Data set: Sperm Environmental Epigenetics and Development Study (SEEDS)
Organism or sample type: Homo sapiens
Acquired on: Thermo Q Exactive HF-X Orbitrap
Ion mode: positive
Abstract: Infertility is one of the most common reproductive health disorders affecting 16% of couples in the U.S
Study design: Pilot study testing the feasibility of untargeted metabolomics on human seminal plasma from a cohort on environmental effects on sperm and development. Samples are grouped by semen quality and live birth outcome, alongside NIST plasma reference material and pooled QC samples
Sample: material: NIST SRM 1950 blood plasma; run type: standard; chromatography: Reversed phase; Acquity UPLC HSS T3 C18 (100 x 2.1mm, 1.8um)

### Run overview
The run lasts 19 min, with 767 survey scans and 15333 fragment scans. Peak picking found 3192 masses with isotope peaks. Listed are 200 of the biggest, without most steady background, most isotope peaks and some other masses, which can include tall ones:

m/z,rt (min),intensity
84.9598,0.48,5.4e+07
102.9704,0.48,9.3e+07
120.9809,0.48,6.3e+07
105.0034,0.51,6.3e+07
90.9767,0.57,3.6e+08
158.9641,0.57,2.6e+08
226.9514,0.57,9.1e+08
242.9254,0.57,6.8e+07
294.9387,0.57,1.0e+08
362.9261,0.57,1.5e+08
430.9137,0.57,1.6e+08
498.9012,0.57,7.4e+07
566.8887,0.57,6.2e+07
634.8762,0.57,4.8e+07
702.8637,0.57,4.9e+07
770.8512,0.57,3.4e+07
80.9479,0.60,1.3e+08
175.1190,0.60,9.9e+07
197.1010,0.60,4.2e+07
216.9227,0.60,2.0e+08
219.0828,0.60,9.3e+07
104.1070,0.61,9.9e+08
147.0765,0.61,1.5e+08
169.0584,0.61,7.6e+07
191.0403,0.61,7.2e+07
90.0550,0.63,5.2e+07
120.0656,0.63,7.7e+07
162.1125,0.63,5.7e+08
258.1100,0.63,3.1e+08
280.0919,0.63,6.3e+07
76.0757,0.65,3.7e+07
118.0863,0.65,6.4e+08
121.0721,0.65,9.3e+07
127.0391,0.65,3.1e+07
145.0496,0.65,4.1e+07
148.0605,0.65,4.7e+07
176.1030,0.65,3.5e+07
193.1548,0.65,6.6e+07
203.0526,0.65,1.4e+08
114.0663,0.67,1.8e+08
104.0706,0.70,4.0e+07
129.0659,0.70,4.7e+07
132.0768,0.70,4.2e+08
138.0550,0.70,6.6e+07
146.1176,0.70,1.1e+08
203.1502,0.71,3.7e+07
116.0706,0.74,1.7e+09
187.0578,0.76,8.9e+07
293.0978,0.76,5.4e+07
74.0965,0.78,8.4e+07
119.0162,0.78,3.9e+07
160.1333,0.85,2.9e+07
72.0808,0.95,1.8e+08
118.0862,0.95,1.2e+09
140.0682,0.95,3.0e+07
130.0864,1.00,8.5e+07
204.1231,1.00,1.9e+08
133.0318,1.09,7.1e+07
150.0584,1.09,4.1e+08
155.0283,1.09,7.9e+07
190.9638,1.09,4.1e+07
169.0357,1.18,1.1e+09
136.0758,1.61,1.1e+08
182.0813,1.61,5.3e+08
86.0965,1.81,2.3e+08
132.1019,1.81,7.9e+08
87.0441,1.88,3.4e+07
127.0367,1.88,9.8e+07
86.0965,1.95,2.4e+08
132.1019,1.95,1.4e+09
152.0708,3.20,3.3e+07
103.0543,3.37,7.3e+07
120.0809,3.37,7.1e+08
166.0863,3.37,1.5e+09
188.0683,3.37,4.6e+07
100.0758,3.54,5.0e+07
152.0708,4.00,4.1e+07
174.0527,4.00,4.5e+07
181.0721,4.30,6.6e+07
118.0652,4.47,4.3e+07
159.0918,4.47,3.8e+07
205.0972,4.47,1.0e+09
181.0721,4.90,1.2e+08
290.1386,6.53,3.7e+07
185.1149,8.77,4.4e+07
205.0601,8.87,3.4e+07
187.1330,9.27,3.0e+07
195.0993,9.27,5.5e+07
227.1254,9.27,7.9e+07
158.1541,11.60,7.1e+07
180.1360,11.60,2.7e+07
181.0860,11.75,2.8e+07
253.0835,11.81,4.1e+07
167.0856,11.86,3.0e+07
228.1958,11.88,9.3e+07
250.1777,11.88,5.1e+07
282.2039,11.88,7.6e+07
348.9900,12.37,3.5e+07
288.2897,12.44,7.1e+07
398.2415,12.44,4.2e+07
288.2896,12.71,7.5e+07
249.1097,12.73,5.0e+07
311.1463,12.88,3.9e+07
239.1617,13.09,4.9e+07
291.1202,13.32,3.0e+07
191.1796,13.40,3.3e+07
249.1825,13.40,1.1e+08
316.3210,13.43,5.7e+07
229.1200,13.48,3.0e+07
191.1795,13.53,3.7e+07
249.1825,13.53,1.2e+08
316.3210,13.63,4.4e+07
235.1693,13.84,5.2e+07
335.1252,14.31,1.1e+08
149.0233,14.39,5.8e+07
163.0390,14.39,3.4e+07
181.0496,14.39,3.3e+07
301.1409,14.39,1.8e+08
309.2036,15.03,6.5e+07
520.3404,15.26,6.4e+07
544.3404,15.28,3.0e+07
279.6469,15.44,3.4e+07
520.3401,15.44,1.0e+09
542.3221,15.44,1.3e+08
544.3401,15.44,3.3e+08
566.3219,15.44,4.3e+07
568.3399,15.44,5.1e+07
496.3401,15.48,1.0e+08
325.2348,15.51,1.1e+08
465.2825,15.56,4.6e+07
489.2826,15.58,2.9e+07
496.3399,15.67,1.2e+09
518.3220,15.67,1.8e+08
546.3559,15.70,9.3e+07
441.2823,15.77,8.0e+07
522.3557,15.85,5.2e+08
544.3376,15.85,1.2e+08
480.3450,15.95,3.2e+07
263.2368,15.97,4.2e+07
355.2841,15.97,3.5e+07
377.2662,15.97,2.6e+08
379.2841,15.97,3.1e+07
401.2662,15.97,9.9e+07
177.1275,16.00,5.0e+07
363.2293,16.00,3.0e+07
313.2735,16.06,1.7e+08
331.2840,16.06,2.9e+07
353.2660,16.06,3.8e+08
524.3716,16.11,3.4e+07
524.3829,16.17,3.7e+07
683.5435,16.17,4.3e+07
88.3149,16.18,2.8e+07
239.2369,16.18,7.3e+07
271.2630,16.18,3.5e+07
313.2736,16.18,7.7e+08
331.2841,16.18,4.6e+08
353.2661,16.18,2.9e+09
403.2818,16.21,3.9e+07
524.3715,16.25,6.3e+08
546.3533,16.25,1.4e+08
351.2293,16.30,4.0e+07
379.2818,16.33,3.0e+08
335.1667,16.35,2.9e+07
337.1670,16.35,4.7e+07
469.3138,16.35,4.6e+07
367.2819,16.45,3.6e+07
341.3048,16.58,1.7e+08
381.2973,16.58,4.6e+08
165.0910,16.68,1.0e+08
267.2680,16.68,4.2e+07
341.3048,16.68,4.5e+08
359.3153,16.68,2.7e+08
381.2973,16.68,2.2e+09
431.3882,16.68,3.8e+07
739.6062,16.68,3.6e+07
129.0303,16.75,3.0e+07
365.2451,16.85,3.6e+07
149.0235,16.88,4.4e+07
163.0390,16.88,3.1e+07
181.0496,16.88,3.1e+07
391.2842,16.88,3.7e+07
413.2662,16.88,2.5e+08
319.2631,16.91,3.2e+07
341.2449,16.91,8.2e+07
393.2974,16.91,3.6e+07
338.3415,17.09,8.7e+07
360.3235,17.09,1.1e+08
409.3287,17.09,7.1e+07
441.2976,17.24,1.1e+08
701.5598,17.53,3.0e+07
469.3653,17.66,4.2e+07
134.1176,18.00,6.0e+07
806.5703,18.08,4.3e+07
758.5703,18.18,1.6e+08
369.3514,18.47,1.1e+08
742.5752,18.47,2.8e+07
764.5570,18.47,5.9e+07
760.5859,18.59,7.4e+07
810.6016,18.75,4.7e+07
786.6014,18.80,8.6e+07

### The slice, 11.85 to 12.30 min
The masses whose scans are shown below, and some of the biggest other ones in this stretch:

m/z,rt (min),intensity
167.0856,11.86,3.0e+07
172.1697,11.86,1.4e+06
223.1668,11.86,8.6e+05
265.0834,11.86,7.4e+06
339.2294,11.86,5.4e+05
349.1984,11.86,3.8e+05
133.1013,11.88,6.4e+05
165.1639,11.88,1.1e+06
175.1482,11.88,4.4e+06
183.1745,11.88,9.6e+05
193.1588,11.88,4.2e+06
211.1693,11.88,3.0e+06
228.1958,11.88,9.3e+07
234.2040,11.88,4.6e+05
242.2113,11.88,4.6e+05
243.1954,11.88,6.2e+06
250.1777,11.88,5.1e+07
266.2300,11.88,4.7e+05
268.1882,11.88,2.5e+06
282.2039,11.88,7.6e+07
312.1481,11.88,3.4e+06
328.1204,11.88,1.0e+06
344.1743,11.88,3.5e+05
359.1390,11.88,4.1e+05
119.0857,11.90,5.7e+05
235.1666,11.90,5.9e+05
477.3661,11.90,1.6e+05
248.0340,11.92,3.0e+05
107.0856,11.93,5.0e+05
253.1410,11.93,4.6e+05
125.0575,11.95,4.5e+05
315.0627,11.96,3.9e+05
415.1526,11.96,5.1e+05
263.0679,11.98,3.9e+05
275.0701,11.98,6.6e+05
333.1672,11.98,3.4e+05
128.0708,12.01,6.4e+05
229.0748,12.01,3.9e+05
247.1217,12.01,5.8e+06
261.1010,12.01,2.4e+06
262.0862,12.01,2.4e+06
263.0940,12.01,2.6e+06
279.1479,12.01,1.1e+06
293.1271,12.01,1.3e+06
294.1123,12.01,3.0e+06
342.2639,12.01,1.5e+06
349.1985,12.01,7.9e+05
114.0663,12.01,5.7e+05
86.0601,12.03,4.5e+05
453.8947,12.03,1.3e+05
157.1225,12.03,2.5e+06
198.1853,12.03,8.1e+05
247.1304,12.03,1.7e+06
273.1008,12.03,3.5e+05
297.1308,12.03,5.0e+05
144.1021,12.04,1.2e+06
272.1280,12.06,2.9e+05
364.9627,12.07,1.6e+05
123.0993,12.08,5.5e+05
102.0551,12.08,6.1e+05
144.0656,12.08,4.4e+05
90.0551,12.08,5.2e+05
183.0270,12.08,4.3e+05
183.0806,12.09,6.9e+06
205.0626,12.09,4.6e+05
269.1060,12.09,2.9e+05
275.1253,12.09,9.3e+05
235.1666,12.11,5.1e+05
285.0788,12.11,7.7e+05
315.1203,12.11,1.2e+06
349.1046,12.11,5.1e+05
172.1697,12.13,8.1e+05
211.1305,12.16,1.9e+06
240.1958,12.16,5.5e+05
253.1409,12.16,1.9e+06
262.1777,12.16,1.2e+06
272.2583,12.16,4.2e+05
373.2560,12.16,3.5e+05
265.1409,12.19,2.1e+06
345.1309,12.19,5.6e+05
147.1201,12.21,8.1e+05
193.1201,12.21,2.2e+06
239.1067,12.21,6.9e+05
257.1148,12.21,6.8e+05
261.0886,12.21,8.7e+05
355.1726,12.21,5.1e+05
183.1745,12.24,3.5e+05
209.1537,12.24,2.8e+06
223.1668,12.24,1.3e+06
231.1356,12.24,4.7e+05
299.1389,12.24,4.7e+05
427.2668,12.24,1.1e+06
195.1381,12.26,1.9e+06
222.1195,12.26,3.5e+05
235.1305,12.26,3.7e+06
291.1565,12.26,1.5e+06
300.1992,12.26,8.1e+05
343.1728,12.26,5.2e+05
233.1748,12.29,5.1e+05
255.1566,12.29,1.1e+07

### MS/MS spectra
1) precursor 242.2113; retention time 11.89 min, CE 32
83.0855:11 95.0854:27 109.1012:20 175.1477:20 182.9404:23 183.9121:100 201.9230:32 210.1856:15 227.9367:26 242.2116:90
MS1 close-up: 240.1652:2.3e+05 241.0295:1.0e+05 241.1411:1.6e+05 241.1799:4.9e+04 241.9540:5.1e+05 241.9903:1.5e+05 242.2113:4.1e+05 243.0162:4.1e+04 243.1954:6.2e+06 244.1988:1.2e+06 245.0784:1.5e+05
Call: Composition C14H28NO2+; not identified further. This scan alone may not settle the call. The spectrum may be mixed.

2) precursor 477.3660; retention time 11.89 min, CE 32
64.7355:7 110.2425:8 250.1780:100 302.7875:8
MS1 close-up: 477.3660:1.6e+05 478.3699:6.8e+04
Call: Likely formula C13H25NO2 ([2M+Na]+, ion C26H50N2NaO4+). Class: Fatty Acyls. Another ion of the same compound would help confirm this.

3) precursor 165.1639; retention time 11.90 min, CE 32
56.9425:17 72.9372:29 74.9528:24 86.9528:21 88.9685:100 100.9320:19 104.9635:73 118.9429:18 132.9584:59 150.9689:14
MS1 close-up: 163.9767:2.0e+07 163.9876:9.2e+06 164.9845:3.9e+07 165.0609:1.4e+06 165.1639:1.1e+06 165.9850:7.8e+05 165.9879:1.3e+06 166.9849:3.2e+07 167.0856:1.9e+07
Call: Composition C12H21+; not identified further. Another ion of the same compound would help confirm this. Much of the strong signal is not assigned to this ion. The spectrum may be mixed.

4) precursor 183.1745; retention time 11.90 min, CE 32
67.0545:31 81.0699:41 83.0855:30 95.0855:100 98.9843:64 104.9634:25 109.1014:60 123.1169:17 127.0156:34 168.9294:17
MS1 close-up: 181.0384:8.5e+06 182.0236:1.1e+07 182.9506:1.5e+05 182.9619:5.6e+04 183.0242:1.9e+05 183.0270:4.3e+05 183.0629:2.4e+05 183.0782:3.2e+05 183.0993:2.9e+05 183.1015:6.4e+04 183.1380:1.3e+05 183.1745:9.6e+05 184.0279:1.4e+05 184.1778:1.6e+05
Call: Assigned product ions: 123.1169 C9H15+, 109.1014 C8H13+, 95.0855 C7H11+, 83.0855 C6H11+, 81.0699 C6H9+, 67.0545 C5H7+. [M+H]+ of C12H22O; best candidate, uncertain: Cyclododecanone, O=C1CCCCCCCCCCC1. The spectrum may be mixed.
Ranked candidates for C12H22O [M+H]+:
  Cyclododecanone, O=C1CCCCCCCCCCC1 (0.56)
  Geosmin, CC1CCCC2(C)CCCCC12O (0.16)
  6,10-dimethylbicyclo[4.4.0]decan-3-ol, CC1CCCC2(C)CCC(O)CC12 (0.05)
  other (0.23)

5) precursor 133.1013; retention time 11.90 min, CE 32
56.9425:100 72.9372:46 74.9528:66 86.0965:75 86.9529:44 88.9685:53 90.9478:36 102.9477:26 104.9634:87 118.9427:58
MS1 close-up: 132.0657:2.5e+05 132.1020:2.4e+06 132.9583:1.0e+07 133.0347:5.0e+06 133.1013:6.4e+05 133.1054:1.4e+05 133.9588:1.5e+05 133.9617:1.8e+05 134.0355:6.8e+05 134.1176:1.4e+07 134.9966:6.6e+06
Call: Not annotated. The spectrum may be mixed.

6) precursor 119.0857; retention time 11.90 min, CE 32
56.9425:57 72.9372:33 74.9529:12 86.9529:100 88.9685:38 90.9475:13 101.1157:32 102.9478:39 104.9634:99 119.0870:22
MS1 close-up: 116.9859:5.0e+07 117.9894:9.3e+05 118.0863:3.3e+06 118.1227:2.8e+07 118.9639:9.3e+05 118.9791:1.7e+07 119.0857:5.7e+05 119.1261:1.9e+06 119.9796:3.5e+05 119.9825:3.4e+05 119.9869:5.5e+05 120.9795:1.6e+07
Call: Composition C9H11+; not identified further. May be an in-source fragment. Much of the strong signal is not assigned to this ion. The spectrum may be mixed.

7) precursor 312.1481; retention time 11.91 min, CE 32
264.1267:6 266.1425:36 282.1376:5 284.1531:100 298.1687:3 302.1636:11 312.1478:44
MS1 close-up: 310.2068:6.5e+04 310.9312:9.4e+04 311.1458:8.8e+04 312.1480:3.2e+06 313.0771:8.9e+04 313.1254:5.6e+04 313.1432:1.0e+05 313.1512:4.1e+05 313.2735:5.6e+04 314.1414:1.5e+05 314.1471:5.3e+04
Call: Probably not a sample metabolite as such: calcium adduct ion, CaC14H26NO4+.

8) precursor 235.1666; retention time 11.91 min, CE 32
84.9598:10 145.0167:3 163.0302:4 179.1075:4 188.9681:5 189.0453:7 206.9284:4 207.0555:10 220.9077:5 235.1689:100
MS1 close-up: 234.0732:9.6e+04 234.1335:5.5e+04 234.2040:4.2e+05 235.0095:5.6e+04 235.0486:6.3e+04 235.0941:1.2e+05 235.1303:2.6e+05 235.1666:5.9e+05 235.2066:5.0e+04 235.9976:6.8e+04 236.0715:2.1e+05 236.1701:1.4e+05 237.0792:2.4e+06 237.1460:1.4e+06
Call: No confident match or formula.

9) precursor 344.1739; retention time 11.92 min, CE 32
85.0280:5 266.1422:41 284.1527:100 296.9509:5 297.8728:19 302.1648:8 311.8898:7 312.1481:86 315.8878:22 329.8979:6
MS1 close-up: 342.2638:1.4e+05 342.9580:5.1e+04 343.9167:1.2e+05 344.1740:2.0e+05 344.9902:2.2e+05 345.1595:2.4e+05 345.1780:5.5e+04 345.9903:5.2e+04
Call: Candidate ion formulas, none certain: C13H30NO7S+, score 0.11. Mass differences fit CH4O to 312.1481, C2H4O2 to 284.1527. By mass alone: 85.0280 C4H5O2+.

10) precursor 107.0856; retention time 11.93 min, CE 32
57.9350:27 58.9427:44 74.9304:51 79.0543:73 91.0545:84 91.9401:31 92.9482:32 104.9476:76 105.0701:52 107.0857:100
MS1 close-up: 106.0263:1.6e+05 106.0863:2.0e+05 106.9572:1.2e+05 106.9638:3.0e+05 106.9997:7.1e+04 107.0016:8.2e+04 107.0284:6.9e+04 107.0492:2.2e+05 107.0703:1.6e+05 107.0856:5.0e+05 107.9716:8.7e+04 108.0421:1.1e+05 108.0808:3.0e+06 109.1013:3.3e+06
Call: Assigned ions: 91.0545 C7H7+, 79.0543 C6H7+. Composition C8H11+; not identified further. The spectrum may be mixed.

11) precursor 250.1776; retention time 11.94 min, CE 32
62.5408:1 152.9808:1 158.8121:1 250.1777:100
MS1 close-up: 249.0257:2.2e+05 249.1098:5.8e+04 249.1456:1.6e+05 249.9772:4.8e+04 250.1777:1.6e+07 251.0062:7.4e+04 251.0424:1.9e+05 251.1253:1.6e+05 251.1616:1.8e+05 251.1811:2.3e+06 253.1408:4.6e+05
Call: Appears at about the same time as scan 2, and the two masses fit one molecule, C13H25NO2, as [2M+Na]+ there and [M+Na]+ here. The ion is then C13H25NNaO2+.

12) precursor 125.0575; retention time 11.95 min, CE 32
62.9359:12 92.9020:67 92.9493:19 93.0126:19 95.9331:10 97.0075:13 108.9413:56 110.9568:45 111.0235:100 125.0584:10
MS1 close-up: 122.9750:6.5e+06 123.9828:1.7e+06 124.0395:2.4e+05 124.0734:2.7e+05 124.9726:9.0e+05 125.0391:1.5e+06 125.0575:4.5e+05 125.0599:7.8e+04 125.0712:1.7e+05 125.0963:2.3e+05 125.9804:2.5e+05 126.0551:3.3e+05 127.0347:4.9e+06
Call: No annotation. The spectrum may be mixed.

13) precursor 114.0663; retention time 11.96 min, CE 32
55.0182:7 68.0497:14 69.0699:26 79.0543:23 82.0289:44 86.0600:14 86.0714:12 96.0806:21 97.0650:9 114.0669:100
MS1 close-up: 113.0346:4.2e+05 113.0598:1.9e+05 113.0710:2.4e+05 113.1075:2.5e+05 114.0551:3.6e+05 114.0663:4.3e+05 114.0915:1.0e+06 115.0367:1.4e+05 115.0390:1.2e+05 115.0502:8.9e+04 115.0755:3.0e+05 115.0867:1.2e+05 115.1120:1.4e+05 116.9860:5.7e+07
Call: Peaks explained: 86.0714 C3H8N3+, 55.0182 C3H3O+. Ion formula probably C4H8N3O+. The spectrum may be mixed.

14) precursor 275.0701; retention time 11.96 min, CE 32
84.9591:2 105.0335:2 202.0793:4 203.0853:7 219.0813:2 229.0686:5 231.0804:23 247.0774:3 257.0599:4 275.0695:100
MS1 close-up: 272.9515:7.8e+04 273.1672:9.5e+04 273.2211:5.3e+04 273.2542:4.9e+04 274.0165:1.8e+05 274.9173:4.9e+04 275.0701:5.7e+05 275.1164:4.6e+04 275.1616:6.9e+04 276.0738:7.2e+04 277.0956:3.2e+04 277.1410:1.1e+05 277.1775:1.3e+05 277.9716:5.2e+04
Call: Assigned product ions: 231.0804 C17H11O+, 219.0813 C16H11O+, 203.0853 C16H11+, 105.0335 C7H5O+. Composition C18H11O3+; not identified further.
Ranked candidates for C18H10O3 [M+H]+:
  O=C1OC(=O)c2ccc(-c3ccccc3)c3cccc1c23 (0.28)
  4-Phenyl-1H,3H-naphtho[1,8-cd]pyran-1,3-dione, O=C1OC(=O)c2c(-c3ccccc3)ccc3cccc1c23 (0.05)
  other (0.67)

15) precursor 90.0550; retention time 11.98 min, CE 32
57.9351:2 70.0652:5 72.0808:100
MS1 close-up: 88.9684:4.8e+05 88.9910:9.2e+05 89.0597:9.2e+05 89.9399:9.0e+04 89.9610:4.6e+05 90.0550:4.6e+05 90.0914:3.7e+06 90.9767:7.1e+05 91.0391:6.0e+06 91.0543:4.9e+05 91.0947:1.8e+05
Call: Ion formula probably C3H8NO2+. Much of the strong signal is not assigned to this ion. The spectrum may be mixed.

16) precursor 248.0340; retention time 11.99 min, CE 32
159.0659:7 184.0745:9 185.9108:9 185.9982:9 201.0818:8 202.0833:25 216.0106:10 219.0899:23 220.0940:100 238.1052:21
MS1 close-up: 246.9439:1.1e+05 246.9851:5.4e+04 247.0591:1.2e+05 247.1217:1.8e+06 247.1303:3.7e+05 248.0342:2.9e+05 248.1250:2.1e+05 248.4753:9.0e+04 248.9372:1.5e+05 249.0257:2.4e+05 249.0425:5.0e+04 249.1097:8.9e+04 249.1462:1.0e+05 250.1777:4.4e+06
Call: Reads as inorganic or metal-containing ion. This scan alone may not settle the call. The spectrum may be mixed.

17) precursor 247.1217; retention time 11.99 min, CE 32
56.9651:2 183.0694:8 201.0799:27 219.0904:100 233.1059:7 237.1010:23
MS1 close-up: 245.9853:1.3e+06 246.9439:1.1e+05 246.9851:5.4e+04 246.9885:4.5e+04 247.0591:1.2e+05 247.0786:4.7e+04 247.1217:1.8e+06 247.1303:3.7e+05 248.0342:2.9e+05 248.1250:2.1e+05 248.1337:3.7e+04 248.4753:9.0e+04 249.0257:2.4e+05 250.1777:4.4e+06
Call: Mass differences fit C2H4 to 219.0904, C2H6O to 201.0799.

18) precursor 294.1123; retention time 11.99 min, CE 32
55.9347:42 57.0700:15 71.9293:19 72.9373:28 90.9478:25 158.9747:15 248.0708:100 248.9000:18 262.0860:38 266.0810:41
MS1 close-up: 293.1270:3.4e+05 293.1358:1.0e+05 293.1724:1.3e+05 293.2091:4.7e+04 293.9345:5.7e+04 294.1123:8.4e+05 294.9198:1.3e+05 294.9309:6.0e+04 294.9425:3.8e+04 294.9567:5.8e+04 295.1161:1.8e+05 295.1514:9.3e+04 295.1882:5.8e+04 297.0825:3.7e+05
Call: Probably not a sample metabolite as such: iron adduct ion, FeC11H26O5+.

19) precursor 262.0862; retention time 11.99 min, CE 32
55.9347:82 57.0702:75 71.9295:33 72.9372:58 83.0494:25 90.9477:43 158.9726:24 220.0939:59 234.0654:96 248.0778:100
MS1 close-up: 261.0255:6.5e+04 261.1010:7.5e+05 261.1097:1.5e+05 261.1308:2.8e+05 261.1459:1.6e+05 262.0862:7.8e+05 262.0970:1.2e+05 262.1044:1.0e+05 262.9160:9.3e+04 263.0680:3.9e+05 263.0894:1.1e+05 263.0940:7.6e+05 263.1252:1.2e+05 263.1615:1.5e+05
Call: Probably not a sample metabolite as such: iron adduct ion, FeC10H22O4+.

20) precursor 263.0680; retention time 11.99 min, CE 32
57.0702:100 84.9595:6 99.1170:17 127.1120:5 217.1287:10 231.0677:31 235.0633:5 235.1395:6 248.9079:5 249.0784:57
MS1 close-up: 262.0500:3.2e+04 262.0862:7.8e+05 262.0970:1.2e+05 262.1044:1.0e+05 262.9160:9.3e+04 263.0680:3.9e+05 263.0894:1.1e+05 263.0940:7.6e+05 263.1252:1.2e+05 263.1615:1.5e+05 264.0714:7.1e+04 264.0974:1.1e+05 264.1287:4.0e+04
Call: By mass alone: 127.1120 C8H15O+, 99.1170 C7H15+, 57.0702 C4H9+. The spectrum may be mixed.

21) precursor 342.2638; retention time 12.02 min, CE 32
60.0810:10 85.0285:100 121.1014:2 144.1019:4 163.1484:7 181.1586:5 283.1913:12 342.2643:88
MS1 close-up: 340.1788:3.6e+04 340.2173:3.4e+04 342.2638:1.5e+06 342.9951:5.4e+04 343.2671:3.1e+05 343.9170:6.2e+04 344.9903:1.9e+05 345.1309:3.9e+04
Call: Assigned product ions: 283.1913 C16H27O4+, 181.1586 C12H21O+, 163.1484 C12H19+, 85.0285 C4H5O2+, 60.0810 C3H10N+. CAR 12:1, C19H35NO4, [M+H]+; acylcarnitine by its class-specific fragments. The chain is known only by its carbons and double bonds.

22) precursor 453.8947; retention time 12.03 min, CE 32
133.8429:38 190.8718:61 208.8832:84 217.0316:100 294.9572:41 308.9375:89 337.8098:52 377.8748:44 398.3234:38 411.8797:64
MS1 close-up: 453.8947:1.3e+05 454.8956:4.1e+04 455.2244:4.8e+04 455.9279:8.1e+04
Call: Reads as inorganic or metal-containing ion.

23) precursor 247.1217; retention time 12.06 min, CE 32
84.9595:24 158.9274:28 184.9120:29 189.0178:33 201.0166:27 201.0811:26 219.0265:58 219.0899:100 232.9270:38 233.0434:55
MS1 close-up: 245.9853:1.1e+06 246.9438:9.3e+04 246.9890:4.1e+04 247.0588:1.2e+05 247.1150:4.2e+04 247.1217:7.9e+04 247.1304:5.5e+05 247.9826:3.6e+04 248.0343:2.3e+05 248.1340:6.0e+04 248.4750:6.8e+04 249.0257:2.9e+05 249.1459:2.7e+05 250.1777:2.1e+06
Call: Mass differences fit C2H4 to 219.0899. The spectrum may be mixed.

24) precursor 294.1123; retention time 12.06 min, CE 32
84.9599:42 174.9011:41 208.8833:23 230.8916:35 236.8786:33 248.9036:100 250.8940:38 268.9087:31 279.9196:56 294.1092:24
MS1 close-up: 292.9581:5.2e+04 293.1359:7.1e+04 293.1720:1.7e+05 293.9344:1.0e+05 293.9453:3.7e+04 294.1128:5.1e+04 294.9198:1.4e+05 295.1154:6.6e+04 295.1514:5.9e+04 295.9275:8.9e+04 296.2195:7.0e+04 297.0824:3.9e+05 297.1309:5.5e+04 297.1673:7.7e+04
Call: Probably not a sample metabolite as such: iron adduct ion, FeC11H26O5+. This scan alone may not settle the call. The spectrum may be mixed.

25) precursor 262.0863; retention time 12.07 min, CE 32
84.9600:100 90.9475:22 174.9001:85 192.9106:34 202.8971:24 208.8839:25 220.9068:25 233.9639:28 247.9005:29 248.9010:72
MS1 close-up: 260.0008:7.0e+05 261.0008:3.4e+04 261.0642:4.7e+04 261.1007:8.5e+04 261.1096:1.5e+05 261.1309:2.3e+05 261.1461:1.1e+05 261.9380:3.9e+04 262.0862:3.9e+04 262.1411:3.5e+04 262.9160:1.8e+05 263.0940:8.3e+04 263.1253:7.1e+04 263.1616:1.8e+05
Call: Probably not a sample metabolite as such: iron adduct ion, FeC10H22O4+. This scan alone may not settle the call. The spectrum may be mixed.

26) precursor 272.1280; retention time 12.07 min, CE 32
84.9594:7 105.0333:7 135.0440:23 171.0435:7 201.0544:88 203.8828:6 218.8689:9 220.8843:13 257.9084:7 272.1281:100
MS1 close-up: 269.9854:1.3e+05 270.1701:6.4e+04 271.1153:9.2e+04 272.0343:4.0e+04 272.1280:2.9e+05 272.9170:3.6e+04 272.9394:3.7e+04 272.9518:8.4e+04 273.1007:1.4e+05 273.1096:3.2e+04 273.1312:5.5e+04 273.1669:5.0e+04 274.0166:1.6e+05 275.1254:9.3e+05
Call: Fragment formulas: 201.0544 C12H9O3+, 135.0440 C8H7O2+. Composition C16H18NO3+; not identified further.

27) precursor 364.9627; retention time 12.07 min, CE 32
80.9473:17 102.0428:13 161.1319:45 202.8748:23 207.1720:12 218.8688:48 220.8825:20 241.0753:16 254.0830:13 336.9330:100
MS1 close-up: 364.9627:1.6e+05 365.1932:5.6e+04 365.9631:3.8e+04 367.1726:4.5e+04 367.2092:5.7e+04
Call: Reads as inorganic or metal-containing ion.

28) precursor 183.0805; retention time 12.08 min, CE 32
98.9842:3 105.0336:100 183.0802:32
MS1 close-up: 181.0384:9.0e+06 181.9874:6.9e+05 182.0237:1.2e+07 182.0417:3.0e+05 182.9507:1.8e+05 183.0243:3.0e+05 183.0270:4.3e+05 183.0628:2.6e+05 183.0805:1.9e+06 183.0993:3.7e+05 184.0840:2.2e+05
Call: [M+H]+ of C13H10O, probably Benzophenone, O=C(c1ccccc1)c1ccccc1. Class: Benzene and substituted derivatives. The spectrum may be mixed.
Ranked candidates for C13H10O [M+H]+:
  Benzophenone, O=C(c1ccccc1)c1ccccc1 (0.82)
  1-phenylhepta-3,5-diyn-1-one, CC#CC#CCC(=O)c1ccccc1 (0.04)
  other (0.14)

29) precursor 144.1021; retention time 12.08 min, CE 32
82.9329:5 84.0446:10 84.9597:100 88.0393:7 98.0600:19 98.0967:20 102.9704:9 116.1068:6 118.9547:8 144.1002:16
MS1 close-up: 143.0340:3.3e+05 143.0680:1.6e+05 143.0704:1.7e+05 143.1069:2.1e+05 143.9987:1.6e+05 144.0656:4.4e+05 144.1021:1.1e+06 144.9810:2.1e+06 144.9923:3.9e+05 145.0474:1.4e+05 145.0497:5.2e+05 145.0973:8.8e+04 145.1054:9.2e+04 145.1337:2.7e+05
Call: Fragment formulas: 116.1068 C6H14NO+, 98.0967 C6H12N+, 98.0600 C5H8NO+, 88.0393 C3H6NO2+, 84.0446 C4H6NO+. Composition C7H14NO2+; not identified further. Much of the strong signal is not assigned to this ion.

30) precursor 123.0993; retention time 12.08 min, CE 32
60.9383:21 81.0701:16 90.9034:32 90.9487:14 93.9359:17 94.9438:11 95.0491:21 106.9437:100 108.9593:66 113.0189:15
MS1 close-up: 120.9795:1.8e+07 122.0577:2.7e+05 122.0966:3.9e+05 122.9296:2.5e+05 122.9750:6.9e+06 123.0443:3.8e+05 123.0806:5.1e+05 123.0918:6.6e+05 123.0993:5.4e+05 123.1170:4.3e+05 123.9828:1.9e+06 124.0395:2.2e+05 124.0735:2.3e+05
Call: Not annotated. The spectrum may be mixed.

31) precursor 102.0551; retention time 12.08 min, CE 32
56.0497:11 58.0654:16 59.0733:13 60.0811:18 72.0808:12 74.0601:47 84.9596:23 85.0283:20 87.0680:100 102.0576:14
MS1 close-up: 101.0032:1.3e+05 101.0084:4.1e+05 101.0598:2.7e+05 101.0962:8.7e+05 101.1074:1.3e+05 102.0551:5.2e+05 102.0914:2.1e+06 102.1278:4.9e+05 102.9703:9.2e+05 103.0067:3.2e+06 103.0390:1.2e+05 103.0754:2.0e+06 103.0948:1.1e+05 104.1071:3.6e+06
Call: Fragments: 85.0283 C4H5O2+, 74.0601 C3H8NO+, 58.0654 C3H8N+, 56.0497 C3H6N+. Likely formula C4H7NO2 ([M+H]+, ion C4H8NO2+). The spectrum may be mixed.

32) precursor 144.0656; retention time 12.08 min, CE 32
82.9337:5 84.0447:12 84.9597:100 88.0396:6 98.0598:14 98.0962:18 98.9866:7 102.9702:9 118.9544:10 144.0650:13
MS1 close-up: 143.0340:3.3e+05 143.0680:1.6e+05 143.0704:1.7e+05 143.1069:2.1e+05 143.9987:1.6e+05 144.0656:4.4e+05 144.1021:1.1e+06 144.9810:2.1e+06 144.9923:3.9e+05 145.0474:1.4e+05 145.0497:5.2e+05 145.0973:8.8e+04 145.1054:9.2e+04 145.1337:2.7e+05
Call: Ion formula probably C6H10NO3+. The call may need more than this one scan. Much of the strong signal is not assigned to this ion. The spectrum may be mixed.

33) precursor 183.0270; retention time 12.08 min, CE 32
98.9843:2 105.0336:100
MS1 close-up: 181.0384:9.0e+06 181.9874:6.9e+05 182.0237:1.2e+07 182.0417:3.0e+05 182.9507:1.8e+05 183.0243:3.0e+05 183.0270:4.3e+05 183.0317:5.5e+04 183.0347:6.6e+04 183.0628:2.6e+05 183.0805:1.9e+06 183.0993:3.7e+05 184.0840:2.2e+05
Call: Reads as inorganic or metal-containing ion. This scan alone may not settle the call. The spectrum may be mixed.

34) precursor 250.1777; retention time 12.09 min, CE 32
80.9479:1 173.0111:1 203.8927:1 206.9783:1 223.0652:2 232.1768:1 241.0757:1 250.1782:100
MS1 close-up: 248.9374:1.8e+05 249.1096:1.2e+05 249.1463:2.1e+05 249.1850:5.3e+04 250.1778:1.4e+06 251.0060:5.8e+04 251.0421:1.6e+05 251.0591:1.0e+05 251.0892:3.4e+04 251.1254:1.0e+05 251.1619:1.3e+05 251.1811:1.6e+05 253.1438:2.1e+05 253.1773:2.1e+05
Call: Elutes with scan 2, and the two masses fit one molecule, C13H25NO2, as [2M+Na]+ there and [M+Na]+ here. That would make the ion C13H25NNaO2+.

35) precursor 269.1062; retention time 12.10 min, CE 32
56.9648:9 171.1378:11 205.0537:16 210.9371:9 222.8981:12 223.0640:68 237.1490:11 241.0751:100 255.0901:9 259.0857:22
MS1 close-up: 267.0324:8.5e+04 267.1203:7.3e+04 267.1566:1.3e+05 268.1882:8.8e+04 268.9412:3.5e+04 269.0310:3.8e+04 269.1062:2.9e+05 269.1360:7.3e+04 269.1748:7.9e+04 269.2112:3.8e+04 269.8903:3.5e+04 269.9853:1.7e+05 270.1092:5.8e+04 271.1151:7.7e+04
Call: Probably not a sample metabolite as such: calcium adduct ion, CaC12H21O4+.

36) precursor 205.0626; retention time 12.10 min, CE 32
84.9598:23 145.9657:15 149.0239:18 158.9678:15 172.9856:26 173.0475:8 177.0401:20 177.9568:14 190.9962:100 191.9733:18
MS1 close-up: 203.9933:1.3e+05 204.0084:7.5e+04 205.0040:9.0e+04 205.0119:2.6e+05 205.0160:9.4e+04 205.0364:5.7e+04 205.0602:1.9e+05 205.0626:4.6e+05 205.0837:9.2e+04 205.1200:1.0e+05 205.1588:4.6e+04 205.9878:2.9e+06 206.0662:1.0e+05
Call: Elutes with scan 28, and together they fit one molecule, C13H10O, as [M+H]+ there and [M+Na]+ here. That would make the ion C13H10NaO+.

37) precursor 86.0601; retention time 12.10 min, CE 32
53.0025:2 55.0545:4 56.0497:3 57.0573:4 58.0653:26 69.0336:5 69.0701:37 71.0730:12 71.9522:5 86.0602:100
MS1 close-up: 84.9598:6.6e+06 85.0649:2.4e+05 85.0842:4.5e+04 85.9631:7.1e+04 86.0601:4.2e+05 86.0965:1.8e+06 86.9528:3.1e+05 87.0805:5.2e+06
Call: Assigned ions: 69.0336 C4H5O+, 58.0653 C3H8N+, 56.0497 C3H6N+. Likely formula C4H7NO ([M+H]+, ion C4H8NO+). The spectrum may be mixed.

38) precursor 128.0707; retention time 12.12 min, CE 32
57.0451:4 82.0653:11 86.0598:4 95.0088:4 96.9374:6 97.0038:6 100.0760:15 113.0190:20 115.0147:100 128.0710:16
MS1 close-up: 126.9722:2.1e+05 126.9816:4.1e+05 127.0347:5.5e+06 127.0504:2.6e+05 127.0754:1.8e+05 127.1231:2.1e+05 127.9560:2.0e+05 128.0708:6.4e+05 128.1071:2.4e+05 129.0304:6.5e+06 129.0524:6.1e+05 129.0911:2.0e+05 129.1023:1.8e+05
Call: Composition C6H10NO2+; not identified further. This scan alone may not settle the call. Much of the strong signal is not assigned to this ion. The spectrum may be mixed.

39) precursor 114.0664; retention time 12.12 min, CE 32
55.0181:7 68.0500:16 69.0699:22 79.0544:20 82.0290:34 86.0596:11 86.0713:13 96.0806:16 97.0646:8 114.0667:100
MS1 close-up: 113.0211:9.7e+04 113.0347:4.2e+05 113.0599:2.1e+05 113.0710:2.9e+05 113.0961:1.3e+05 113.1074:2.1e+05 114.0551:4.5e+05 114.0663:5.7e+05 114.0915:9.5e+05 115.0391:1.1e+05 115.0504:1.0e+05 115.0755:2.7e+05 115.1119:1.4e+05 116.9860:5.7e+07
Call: Fragment formulas: 86.0713 C3H8N3+, 55.0181 C3H3O+. Ion formula probably C4H8N3O+. The spectrum may be mixed.

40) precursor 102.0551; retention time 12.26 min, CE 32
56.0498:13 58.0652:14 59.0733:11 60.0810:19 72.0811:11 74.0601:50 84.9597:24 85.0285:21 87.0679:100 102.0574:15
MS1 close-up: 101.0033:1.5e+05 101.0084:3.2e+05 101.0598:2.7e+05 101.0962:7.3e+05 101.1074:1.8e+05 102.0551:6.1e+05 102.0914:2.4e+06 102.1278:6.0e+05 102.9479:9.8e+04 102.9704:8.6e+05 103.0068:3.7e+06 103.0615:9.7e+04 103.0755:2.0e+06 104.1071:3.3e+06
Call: Assigned ions: 85.0285 C4H5O2+, 74.0601 C3H8NO+. Likely formula C4H7NO2 ([M+H]+, ion C4H8NO2+). The spectrum may be mixed.

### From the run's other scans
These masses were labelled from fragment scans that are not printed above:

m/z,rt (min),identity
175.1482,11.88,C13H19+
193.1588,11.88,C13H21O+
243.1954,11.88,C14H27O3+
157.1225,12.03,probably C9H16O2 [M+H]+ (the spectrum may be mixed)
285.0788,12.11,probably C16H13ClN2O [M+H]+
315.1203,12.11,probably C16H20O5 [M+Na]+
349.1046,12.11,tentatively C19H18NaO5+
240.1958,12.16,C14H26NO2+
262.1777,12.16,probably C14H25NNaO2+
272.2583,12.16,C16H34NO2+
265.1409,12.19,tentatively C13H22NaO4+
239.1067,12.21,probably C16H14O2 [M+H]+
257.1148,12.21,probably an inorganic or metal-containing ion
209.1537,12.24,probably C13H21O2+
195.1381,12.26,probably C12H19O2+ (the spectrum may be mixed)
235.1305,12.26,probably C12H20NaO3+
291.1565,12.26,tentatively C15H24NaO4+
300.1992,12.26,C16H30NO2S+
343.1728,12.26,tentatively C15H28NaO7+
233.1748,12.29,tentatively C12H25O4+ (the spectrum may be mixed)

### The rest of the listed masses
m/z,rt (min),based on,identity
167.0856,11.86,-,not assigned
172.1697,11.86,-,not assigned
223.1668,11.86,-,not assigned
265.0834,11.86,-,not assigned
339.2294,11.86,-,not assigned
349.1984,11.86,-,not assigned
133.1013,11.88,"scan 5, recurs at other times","not assigned (perhaps background, or a peak's tail)"
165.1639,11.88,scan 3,probably C12H21+ (the spectrum may be mixed)
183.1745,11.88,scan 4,"tentatively Cyclododecanone, C12H22O [M+H]+ (the spectrum may be mixed)"
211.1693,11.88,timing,probably [M+H-NH3]+ of the molecule that gives 477.3661 (C13H25NO2)
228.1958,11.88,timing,probably [M+H]+ of the molecule that gives 477.3661 (C13H25NO2)
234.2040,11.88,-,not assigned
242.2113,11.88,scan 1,probably C14H28NO2+ (the spectrum may be mixed)
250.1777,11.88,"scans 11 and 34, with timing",probably [M+Na]+ of the molecule that gives 477.3661 (C13H25NO2)
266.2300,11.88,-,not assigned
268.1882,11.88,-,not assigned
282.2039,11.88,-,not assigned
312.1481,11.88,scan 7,probably a calcium adduct ion
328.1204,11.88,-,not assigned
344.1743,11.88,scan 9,not assigned
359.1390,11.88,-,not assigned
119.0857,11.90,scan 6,probably C9H11+ (the spectrum may be mixed)
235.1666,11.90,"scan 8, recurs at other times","not assigned (perhaps background, or a peak's tail)"
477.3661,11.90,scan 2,probably C13H25NO2 [2M+Na]+
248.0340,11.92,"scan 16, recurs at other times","probably an inorganic or metal-containing ion (perhaps background, or a peak's tail)"
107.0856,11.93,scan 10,probably C8H11+ (the spectrum may be mixed)
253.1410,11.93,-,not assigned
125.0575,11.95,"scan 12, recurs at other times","not assigned (perhaps background, or a peak's tail)"
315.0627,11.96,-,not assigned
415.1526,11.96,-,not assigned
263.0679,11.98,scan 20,not assigned
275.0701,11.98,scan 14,C18H11O3+
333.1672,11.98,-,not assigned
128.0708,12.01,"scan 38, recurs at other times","probably C6H10NO2+ (the spectrum may be mixed) (perhaps background, or a peak's tail)"
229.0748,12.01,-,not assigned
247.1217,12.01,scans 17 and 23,not assigned
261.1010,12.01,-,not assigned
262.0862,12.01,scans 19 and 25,probably an iron adduct ion
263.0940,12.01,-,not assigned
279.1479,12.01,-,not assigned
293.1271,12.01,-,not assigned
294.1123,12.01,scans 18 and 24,probably an iron adduct ion
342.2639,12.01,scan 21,"CAR 12:1, C19H35NO4 [M+H]+"
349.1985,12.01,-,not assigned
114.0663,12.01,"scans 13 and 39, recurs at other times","tentatively C4H8N3O+ (the spectrum may be mixed) (perhaps background, or a peak's tail)"
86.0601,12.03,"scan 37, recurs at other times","probably C4H7NO [M+H]+ (the spectrum may be mixed) (perhaps background, or a peak's tail)"
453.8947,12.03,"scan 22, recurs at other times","probably an inorganic or metal-containing ion (perhaps background, or a peak's tail)"
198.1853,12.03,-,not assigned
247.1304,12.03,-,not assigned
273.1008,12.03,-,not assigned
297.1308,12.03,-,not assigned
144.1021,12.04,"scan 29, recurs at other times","probably C7H14NO2+ (the spectrum may be mixed) (perhaps background, or a peak's tail)"
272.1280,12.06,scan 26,C16H18NO3+
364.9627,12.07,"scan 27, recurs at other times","probably an inorganic or metal-containing ion (perhaps background, or a peak's tail)"
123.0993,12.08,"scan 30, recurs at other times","not assigned (perhaps background, or a peak's tail)"
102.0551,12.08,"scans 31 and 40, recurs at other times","probably C4H7NO2 [M+H]+ (the spectrum may be mixed) (perhaps background, or a peak's tail)"
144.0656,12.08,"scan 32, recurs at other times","tentatively C6H10NO3+ (the spectrum may be mixed) (perhaps background, or a peak's tail)"
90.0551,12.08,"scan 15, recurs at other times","tentatively C3H8NO2+ (the spectrum may be mixed) (perhaps background, or a peak's tail)"
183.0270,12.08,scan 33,probably an inorganic or metal-containing ion
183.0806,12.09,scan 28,"likely Benzophenone, C13H10O [M+H]+ (the spectrum may be mixed), usually a lab contaminant"
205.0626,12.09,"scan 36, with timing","probably [M+Na]+ of the molecule that gives 183.0806 (likely Benzophenone), usually a lab contaminant"
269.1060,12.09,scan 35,probably a calcium adduct ion
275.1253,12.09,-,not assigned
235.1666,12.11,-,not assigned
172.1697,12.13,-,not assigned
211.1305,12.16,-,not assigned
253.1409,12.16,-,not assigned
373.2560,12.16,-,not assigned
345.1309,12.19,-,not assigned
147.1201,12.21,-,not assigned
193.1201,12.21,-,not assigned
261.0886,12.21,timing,probably [M+Na]+ of the molecule that gives 239.1067 (C16H14O2)
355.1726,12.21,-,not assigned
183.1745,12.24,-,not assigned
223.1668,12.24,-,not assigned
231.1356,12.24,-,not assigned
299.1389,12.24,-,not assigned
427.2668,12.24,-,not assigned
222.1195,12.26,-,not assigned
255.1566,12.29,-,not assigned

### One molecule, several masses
- At 11.90 min, 4 masses probably come from one molecule, C13H25NO2: 477.3661 [2M+Na]+, 228.1958 [M+H]+, 250.1777 [M+Na]+ and 211.1693 [M+H-NH3]+.
- At 12.09 min, 2 masses probably come from one molecule, likely Benzophenone (C13H10O), usually a lab contaminant: 183.0806 [M+H]+ and 205.0626 [M+Na]+.
- At 12.21 min, 2 masses probably come from one molecule, C16H14O2: 239.1067 [M+H]+ and 261.0886 [M+Na]+.